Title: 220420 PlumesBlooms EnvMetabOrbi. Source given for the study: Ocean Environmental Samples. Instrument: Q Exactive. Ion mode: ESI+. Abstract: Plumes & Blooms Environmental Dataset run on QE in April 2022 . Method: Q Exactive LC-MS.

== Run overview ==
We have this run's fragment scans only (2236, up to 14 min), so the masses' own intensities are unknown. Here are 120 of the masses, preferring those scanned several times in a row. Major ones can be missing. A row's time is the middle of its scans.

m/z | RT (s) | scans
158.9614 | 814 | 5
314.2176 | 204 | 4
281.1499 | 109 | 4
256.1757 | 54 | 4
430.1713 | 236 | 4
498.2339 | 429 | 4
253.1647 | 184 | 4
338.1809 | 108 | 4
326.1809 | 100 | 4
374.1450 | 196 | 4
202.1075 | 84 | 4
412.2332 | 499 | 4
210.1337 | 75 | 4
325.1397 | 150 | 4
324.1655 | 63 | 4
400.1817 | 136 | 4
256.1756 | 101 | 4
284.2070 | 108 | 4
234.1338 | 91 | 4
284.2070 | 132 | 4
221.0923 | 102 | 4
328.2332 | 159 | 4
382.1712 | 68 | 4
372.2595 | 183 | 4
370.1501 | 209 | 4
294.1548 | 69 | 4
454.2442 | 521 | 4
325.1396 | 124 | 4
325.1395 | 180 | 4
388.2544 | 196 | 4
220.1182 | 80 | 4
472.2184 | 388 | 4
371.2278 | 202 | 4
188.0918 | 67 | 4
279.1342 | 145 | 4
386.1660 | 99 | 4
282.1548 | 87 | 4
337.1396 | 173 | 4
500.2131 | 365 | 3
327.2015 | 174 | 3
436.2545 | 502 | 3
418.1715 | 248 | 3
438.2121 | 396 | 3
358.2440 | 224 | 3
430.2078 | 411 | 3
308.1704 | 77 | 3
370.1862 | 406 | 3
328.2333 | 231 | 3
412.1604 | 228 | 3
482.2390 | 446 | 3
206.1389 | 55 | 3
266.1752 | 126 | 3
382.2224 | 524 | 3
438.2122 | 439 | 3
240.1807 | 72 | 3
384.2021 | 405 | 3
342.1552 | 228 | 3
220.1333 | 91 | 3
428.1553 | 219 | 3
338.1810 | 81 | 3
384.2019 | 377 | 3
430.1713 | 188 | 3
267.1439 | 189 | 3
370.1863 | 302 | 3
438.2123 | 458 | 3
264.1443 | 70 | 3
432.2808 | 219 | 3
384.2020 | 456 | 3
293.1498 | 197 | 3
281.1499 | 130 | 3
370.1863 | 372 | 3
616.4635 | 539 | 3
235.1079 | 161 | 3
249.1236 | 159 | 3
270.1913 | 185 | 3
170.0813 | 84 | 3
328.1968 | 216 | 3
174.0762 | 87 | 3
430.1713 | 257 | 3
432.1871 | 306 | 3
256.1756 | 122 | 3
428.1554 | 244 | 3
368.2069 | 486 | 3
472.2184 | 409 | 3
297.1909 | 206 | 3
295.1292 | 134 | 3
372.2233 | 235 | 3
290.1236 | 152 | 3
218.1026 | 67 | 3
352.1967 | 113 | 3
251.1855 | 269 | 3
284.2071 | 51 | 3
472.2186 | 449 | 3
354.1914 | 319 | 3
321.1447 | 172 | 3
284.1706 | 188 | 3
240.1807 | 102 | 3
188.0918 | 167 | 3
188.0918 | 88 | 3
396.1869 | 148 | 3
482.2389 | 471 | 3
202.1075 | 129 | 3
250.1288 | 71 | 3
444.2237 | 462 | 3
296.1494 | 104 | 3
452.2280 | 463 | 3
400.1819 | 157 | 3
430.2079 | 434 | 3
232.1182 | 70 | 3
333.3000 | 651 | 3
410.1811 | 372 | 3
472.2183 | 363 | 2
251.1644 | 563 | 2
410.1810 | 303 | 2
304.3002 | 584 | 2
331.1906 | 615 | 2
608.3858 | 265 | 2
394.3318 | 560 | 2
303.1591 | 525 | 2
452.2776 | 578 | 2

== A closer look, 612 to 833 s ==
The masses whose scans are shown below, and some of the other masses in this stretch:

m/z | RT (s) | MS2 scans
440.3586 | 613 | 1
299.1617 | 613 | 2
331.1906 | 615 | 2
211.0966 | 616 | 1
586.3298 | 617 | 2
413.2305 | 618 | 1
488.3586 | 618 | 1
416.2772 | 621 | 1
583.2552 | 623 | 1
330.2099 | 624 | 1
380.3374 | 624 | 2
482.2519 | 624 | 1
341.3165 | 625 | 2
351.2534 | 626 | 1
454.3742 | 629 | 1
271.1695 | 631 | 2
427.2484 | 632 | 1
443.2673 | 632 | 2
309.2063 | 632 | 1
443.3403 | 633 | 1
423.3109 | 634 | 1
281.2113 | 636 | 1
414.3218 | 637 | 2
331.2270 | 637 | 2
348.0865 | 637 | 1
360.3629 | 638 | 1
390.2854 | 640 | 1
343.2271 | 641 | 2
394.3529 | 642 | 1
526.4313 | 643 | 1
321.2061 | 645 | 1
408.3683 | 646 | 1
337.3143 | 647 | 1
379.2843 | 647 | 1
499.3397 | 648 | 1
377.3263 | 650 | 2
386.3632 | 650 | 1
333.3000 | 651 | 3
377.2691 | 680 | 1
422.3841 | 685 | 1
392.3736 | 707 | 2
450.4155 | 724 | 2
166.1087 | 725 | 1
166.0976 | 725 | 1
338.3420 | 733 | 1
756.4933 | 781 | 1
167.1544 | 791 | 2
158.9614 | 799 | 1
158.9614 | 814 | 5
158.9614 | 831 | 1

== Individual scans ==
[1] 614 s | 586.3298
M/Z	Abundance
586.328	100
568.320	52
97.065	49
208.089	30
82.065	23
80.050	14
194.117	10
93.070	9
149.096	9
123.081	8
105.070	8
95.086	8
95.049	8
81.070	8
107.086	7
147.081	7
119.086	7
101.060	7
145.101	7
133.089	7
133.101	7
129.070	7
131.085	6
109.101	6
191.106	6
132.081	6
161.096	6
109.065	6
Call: Losses from the precursor: H2O to 568.320. Candidate ion formulas, none certain: C33H49NO6P+, score 0.86. Assuming C33H49NO6P+: assigned product ions: 568.320 C33H47NO5P+, 194.117 C11H16NO2+, 191.106 C12H15O2+, 161.096 C11H13O+, 149.096 C10H13O+, 147.081 C10H11O+, 145.101 C11H13+, 133.101 C10H13+, 132.081 C9H10N+, 131.085 C10H11+, 129.070 C10H9+, 123.081 C8H11O+, 119.086 C9H11+, 109.101 C8H13+, 109.065 C7H9O+, 107.086 C8H11+, 105.070 C8H9+, 101.060 C5H9O2+, 97.065 C6H9O+, 95.086 C7H11+, 95.049 C6H7O+, 93.070 C7H9+, 82.065 C5H8N+, 81.070 C6H9+, 80.050 C5H6N+.

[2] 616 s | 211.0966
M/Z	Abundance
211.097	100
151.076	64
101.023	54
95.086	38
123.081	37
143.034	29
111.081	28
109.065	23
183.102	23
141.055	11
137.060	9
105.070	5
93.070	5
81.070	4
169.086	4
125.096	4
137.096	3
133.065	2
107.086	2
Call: The ion is C11H15O4+.
Assigned peaks: 81.070 C6H9+; 93.070 C7H9+; 95.086 C7H11+; 101.023 C4H5O3+; 105.070 C8H9+; 109.065 C7H9O+; 111.081 C7H11O+; 123.081 C8H11O+ loss of C3H4O3; 125.096 C8H13O+ loss of C3H2O3; 137.060 C8H9O2+ loss of C3H6O2; 137.096 C9H13O+ loss of C2H2O3; 141.055 C7H9O3+ loss of C4H6O; 143.034 C6H7O4+ loss of C5H8; 151.076 C9H11O2+ loss of C2H4O2; 169.086 C9H13O3+ loss of C2H2O; 183.102 C10H15O3+ loss of CO; 211.097 precursor

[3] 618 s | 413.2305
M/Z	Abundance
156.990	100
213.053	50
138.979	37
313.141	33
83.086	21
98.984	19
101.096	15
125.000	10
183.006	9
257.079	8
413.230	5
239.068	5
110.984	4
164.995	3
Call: Ion C18H38O8P+, likely [M+H]+ of C18H37O8P; structure open.
Assigned peaks: 83.086 C6H11+; 98.984 H4O4P+; 101.096 C6H13O+; 125.000 C2H6O4P+; 138.979 C2H4O5P+; 156.990 C2H6O6P+; 183.006 C4H8O6P+; 213.053 C6H14O6P+; 239.068 C8H16O6P+; 257.079 C8H18O7P+; 313.141 C12H26O7P+; 413.230 precursor
Structure candidates for C18H37O8P [M+H]+, most likely first: CCCCOCCOP(=O)(OCCOCCCC)OCC(=O)OCCCC (in silico): 17%; something else: 83%

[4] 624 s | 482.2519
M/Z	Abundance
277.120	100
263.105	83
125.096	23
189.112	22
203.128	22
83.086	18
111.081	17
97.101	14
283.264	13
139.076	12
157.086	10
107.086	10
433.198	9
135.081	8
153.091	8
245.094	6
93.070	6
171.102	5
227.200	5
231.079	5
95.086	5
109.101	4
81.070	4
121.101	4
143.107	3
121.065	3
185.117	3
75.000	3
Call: Ion formula probably C22H41ClNO8+.
Assigned peaks: 83.086 C6H11+; 93.070 C7H9+; 95.086 C7H11+; 97.101 C7H13+; 107.086 C8H11+; 109.101 C8H13+; 111.081 C7H11O+; 125.096 C8H13O+; 135.081 C9H11O+; 139.076 C8H11O2+; 153.091 C9H13O2+; 157.086 C8H13O3+; 171.102 C9H15O3+; 189.112 C9H17O4+; 203.128 C10H19O4+; 227.200 C14H27O2+; 231.079 C11H16ClO3+; 245.094 C12H18ClO3+; 263.105 C12H20ClO4+; 277.120 C13H22ClO4+; 283.264 C18H35O2+

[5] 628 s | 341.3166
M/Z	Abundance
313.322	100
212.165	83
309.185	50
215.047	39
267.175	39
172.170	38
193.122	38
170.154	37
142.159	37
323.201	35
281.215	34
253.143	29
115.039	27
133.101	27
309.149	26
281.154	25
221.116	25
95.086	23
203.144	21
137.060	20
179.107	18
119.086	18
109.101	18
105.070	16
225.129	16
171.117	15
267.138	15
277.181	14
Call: Ion C20H41N2O2+, likely [M+H]+ of C20H40N2O2; structure open. A better scan would help confirm this.
Assigned peaks: 95.086 C7H11+; 105.070 C8H9+; 109.101 C8H13+; 119.086 C9H11+; 133.101 C10H13+; 137.060 C8H9O2+; 142.159 C9H20N+; 170.154 C10H20NO+; 171.117 C13H15+; 172.170 C10H22NO+; 179.107 C11H15O2+; 212.165 C12H22NO2+; 313.322 C19H41N2O+ loss of CO

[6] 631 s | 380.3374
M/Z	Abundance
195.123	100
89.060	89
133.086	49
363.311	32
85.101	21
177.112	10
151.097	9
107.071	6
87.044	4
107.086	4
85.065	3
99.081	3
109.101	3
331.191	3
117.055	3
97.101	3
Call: Likely 3,6,9,12-Tetraoxatetracosan-1-ol, CCCCCCCCCCCCOCCOCCOCCOCCO or a close isomer (C20H42O5, [M+NH4]+). Class: Organooxygen compounds.
Assigned peaks: 85.101 C6H13+; 87.044 C4H7O2+; 107.071 C4H11O3+; 151.097 C6H15O4+; 195.123 C8H19O5+; 363.311 C20H43O5+ loss of NH3
Structure candidates for C20H42O5 [M+NH4]+, most likely first: 3,6,9,12-Tetraoxatetracosan-1-ol, CCCCCCCCCCCCOCCOCCOCCOCCO: 46%; 2-[2-[2-[2-(3-methylundecoxy)ethoxy]ethoxy]ethoxy]ethanol, CCCCCCCCC(C)CCOCCOCCOCCOCCO: 6%; something else: 48%

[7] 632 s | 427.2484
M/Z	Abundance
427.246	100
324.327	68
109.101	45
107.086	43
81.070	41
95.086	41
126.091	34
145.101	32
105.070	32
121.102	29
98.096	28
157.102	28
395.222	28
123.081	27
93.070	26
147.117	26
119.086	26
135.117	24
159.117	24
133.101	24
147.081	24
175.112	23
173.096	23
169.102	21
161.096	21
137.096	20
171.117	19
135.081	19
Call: Losses from the precursor: CH4O to 395.222. By mass alone: 171.117 C13H15+, 169.102 C13H13+, 159.117 C12H15+, 157.102 C12H13+, 147.117 C11H15+, 145.101 C11H13+, 137.096 C9H13O+, 135.117 C10H15+, 135.081 C9H11O+, 133.101 C10H13+, 126.091 C7H12NO+, 123.081 C8H11O+, 121.102 C9H13+, 119.086 C9H11+, 109.101 C8H13+, 107.086 C8H11+, 105.070 C8H9+, 98.096 C6H12N+, 95.086 C7H11+, 93.070 C7H9+, 81.070 C6H9+.

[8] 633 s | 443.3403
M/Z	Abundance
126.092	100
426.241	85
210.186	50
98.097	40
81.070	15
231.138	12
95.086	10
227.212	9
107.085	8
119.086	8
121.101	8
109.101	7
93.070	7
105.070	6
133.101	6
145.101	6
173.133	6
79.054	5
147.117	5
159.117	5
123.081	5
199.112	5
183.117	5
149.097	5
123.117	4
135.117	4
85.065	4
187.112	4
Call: By mass alone: 173.133 C13H17+, 159.117 C12H15+, 147.117 C11H15+, 145.101 C11H13+, 133.101 C10H13+, 126.092 C7H12NO+, 121.101 C9H13+, 119.086 C9H11+, 109.101 C8H13+, 107.085 C8H11+, 105.070 C8H9+, 98.097 C6H12N+, 95.086 C7H11+, 93.070 C7H9+, 81.070 C6H9+, 79.054 C6H7+.

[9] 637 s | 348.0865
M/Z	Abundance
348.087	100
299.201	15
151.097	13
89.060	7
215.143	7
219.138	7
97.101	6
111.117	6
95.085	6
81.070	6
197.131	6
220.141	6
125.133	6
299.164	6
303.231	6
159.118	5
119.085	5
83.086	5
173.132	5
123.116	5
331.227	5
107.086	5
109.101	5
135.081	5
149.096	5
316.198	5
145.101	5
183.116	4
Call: By mass alone: 151.097 C6H15O4+, 149.096 C10H13O+, 145.101 C11H13+, 135.081 C9H11O+, 125.133 C9H17+, 119.085 C9H11+, 111.117 C8H15+, 109.101 C8H13+, 107.086 C8H11+, 97.101 C7H13+, 95.085 C7H11+, 89.060 C4H9O2+, 83.086 C6H11+, 81.070 C6H9+. Possible markers: 89.060 (polyethylene glycol unit).

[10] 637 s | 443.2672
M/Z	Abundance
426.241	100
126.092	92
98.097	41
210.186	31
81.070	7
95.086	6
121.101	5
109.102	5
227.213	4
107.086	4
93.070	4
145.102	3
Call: Losses from the precursor: NH3 to 426.241. By mass alone: 126.092 C7H12NO+, 121.101 C9H13+, 98.097 C6H12N+, 95.086 C7H11+, 81.070 C6H9+. Candidate ion formulas, none certain: C27H36N2NaO2+, score 0.44.

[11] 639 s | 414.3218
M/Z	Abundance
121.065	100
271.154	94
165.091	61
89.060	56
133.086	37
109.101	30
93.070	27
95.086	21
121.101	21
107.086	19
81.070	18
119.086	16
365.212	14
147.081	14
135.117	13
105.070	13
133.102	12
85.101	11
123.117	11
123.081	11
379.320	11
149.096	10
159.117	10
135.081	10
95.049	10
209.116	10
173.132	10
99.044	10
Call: [M+NH4]+ of C23H40O5; best candidate, uncertain: nonoxynol 4, CCCCCCCCCc1ccc(OCCOCCOCCOCCO)cc1.
Assigned peaks: 81.070 C6H9+; 85.101 C6H13+; 93.070 C7H9+; 95.049 C6H7O+; 95.086 C7H11+; 99.044 C5H7O2+; 105.070 C8H9+; 107.086 C8H11+; 109.101 C8H13+; 119.086 C9H11+; 121.065 C8H9O+; 121.101 C9H13+; 123.081 C8H11O+; 123.117 C9H15+; 133.102 C10H13+; 135.081 C9H11O+; 135.117 C10H15+; 147.081 C10H11O+; 149.096 C10H13O+; 159.117 C12H15+; 165.091 C10H13O2+; 173.132 C13H17+; 271.154 C14H23O5+
Structure candidates for C23H40O5 [M+NH4]+, most likely first: nonoxynol 4, CCCCCCCCCc1ccc(OCCOCCOCCOCCO)cc1: 64%; something else: 36%

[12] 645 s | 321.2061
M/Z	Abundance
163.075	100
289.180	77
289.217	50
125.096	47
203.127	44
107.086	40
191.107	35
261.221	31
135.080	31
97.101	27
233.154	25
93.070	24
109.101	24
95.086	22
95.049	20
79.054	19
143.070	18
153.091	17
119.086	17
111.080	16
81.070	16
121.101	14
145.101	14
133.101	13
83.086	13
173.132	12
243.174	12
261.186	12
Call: Ion C19H29O4+, likely [M+H]+ of C19H28O4; structure open.
Assigned peaks: 79.054 C6H7+; 81.070 C6H9+; 83.086 C6H11+; 93.070 C7H9+; 95.049 C6H7O+; 95.086 C7H11+; 97.101 C7H13+; 107.086 C8H11+; 109.101 C8H13+; 111.080 C7H11O+; 119.086 C9H11+; 121.101 C9H13+; 125.096 C8H13O+; 133.101 C10H13+; 135.080 C9H11O+; 143.070 C7H11O3+; 145.101 C11H13+; 153.091 C9H13O2+; 163.075 C10H11O2+; 173.132 C13H17+; 191.107 C12H15O2+; 203.127 C10H19O4+; 233.154 C15H21O2+ loss of C4H8O2; 243.174 C17H23O+ loss of C2H6O3; 261.186 C17H25O2+ loss of C2H4O2; 289.180 C18H25O3+ loss of CH4O

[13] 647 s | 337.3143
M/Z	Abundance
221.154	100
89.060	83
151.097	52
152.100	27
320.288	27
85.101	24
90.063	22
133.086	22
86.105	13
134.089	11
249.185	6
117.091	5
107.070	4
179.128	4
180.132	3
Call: Losses from the precursor: NH3 to 320.288. By mass alone: 133.086 C6H13O3+, 89.060 C4H9O2+, 85.101 C6H13+. Possible markers: 133.086 (polyethylene glycol unit), 89.060 (polyethylene glycol unit).

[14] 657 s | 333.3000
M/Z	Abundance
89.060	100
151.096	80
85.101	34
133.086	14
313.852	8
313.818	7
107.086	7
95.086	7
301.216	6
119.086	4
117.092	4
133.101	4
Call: [M+H]+ of C19H40O4; a weak lead is 2-[2-(2-tridecoxyethoxy)ethoxy]ethanol, CCCCCCCCCCCCCOCCOCCOCCO or something close to it. Class: Organooxygen compounds.
Assigned peaks: 85.101 C6H13+; 95.086 C7H11+; 107.086 C8H11+; 117.092 C6H13O2+; 119.086 C9H11+; 133.101 C10H13+; 151.096 C6H15O4+

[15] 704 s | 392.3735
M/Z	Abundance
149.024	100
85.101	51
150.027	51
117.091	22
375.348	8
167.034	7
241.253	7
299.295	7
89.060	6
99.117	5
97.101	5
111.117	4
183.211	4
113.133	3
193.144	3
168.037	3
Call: Ion C22H50NO4+, likely [M+NH4]+ of C22H46O4; structure open.

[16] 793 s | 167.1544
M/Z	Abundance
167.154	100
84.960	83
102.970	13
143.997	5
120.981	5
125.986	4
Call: Ion formula probably C10H19N2+. The call may need more than this one scan.

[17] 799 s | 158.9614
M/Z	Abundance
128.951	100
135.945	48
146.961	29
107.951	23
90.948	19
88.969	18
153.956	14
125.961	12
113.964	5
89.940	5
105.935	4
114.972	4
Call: Likely salt cluster ion.

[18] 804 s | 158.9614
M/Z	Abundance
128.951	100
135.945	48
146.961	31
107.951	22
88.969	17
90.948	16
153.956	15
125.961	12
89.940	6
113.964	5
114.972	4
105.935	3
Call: Likely salt cluster ion.

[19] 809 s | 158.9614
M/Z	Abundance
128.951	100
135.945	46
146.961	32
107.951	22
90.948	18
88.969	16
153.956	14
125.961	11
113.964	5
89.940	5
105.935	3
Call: Likely salt cluster ion.

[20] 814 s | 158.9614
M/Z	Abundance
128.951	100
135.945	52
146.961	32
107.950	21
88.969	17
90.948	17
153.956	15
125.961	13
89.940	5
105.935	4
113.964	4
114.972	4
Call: Likely salt cluster ion.

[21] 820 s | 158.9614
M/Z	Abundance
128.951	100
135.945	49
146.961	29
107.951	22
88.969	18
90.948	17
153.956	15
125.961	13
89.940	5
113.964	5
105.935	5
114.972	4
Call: Likely salt cluster ion.

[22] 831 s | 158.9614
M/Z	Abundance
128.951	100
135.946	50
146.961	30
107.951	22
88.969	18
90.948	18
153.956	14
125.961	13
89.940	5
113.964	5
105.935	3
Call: Likely salt cluster ion.

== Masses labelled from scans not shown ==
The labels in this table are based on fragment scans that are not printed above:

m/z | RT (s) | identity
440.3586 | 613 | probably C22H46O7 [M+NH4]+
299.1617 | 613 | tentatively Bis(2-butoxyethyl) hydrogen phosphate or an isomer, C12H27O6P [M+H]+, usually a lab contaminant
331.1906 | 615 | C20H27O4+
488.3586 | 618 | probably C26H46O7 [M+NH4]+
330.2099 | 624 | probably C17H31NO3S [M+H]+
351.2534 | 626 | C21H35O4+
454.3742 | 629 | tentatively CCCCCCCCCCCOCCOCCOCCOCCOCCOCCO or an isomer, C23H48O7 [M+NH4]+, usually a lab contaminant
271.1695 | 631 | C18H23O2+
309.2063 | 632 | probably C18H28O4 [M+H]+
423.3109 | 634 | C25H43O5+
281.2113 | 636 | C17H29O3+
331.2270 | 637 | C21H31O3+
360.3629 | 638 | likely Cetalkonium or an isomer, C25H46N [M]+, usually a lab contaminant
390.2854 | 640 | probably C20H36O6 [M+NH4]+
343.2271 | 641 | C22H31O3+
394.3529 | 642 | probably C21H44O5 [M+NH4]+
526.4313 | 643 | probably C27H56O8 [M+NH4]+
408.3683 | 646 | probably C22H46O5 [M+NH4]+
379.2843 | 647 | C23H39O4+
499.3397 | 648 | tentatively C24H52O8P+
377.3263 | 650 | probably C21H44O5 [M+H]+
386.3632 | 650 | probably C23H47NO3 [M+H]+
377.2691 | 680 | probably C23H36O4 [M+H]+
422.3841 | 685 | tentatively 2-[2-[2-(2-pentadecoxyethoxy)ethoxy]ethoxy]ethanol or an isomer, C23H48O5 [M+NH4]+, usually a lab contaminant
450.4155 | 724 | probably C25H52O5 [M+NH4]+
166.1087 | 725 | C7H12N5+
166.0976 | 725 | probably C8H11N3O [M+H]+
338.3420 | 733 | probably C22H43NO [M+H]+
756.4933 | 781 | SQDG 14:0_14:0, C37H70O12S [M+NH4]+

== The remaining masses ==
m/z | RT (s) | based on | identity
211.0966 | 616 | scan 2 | C11H15O4+
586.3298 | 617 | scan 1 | unlabelled
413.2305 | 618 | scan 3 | probably C18H37O8P [M+H]+
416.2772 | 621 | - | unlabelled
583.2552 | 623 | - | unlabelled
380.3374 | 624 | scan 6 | likely 3,6,9,12-Tetraoxatetracosan-1-ol or an isomer, C20H42O5 [M+NH4]+, usually a lab contaminant
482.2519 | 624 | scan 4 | tentatively C22H41ClNO8+
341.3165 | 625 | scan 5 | probably C20H40N2O2 [M+H]+
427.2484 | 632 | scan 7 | unlabelled
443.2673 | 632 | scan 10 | unlabelled
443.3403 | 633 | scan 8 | unlabelled
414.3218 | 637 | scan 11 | tentatively nonoxynol 4, C23H40O5 [M+NH4]+, usually a lab contaminant
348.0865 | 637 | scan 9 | unlabelled
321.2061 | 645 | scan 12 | probably C19H28O4 [M+H]+
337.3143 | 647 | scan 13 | unlabelled
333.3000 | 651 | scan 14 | tentatively 2-[2-(2-tridecoxyethoxy)ethoxy]ethanol or an isomer, C19H40O4 [M+H]+, usually a lab contaminant
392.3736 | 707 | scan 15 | probably C22H46O4 [M+NH4]+
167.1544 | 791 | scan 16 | tentatively C10H19N2+
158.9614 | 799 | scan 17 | probably a salt cluster ion
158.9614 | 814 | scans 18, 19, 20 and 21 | probably a salt cluster ion
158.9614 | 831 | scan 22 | probably a salt cluster ion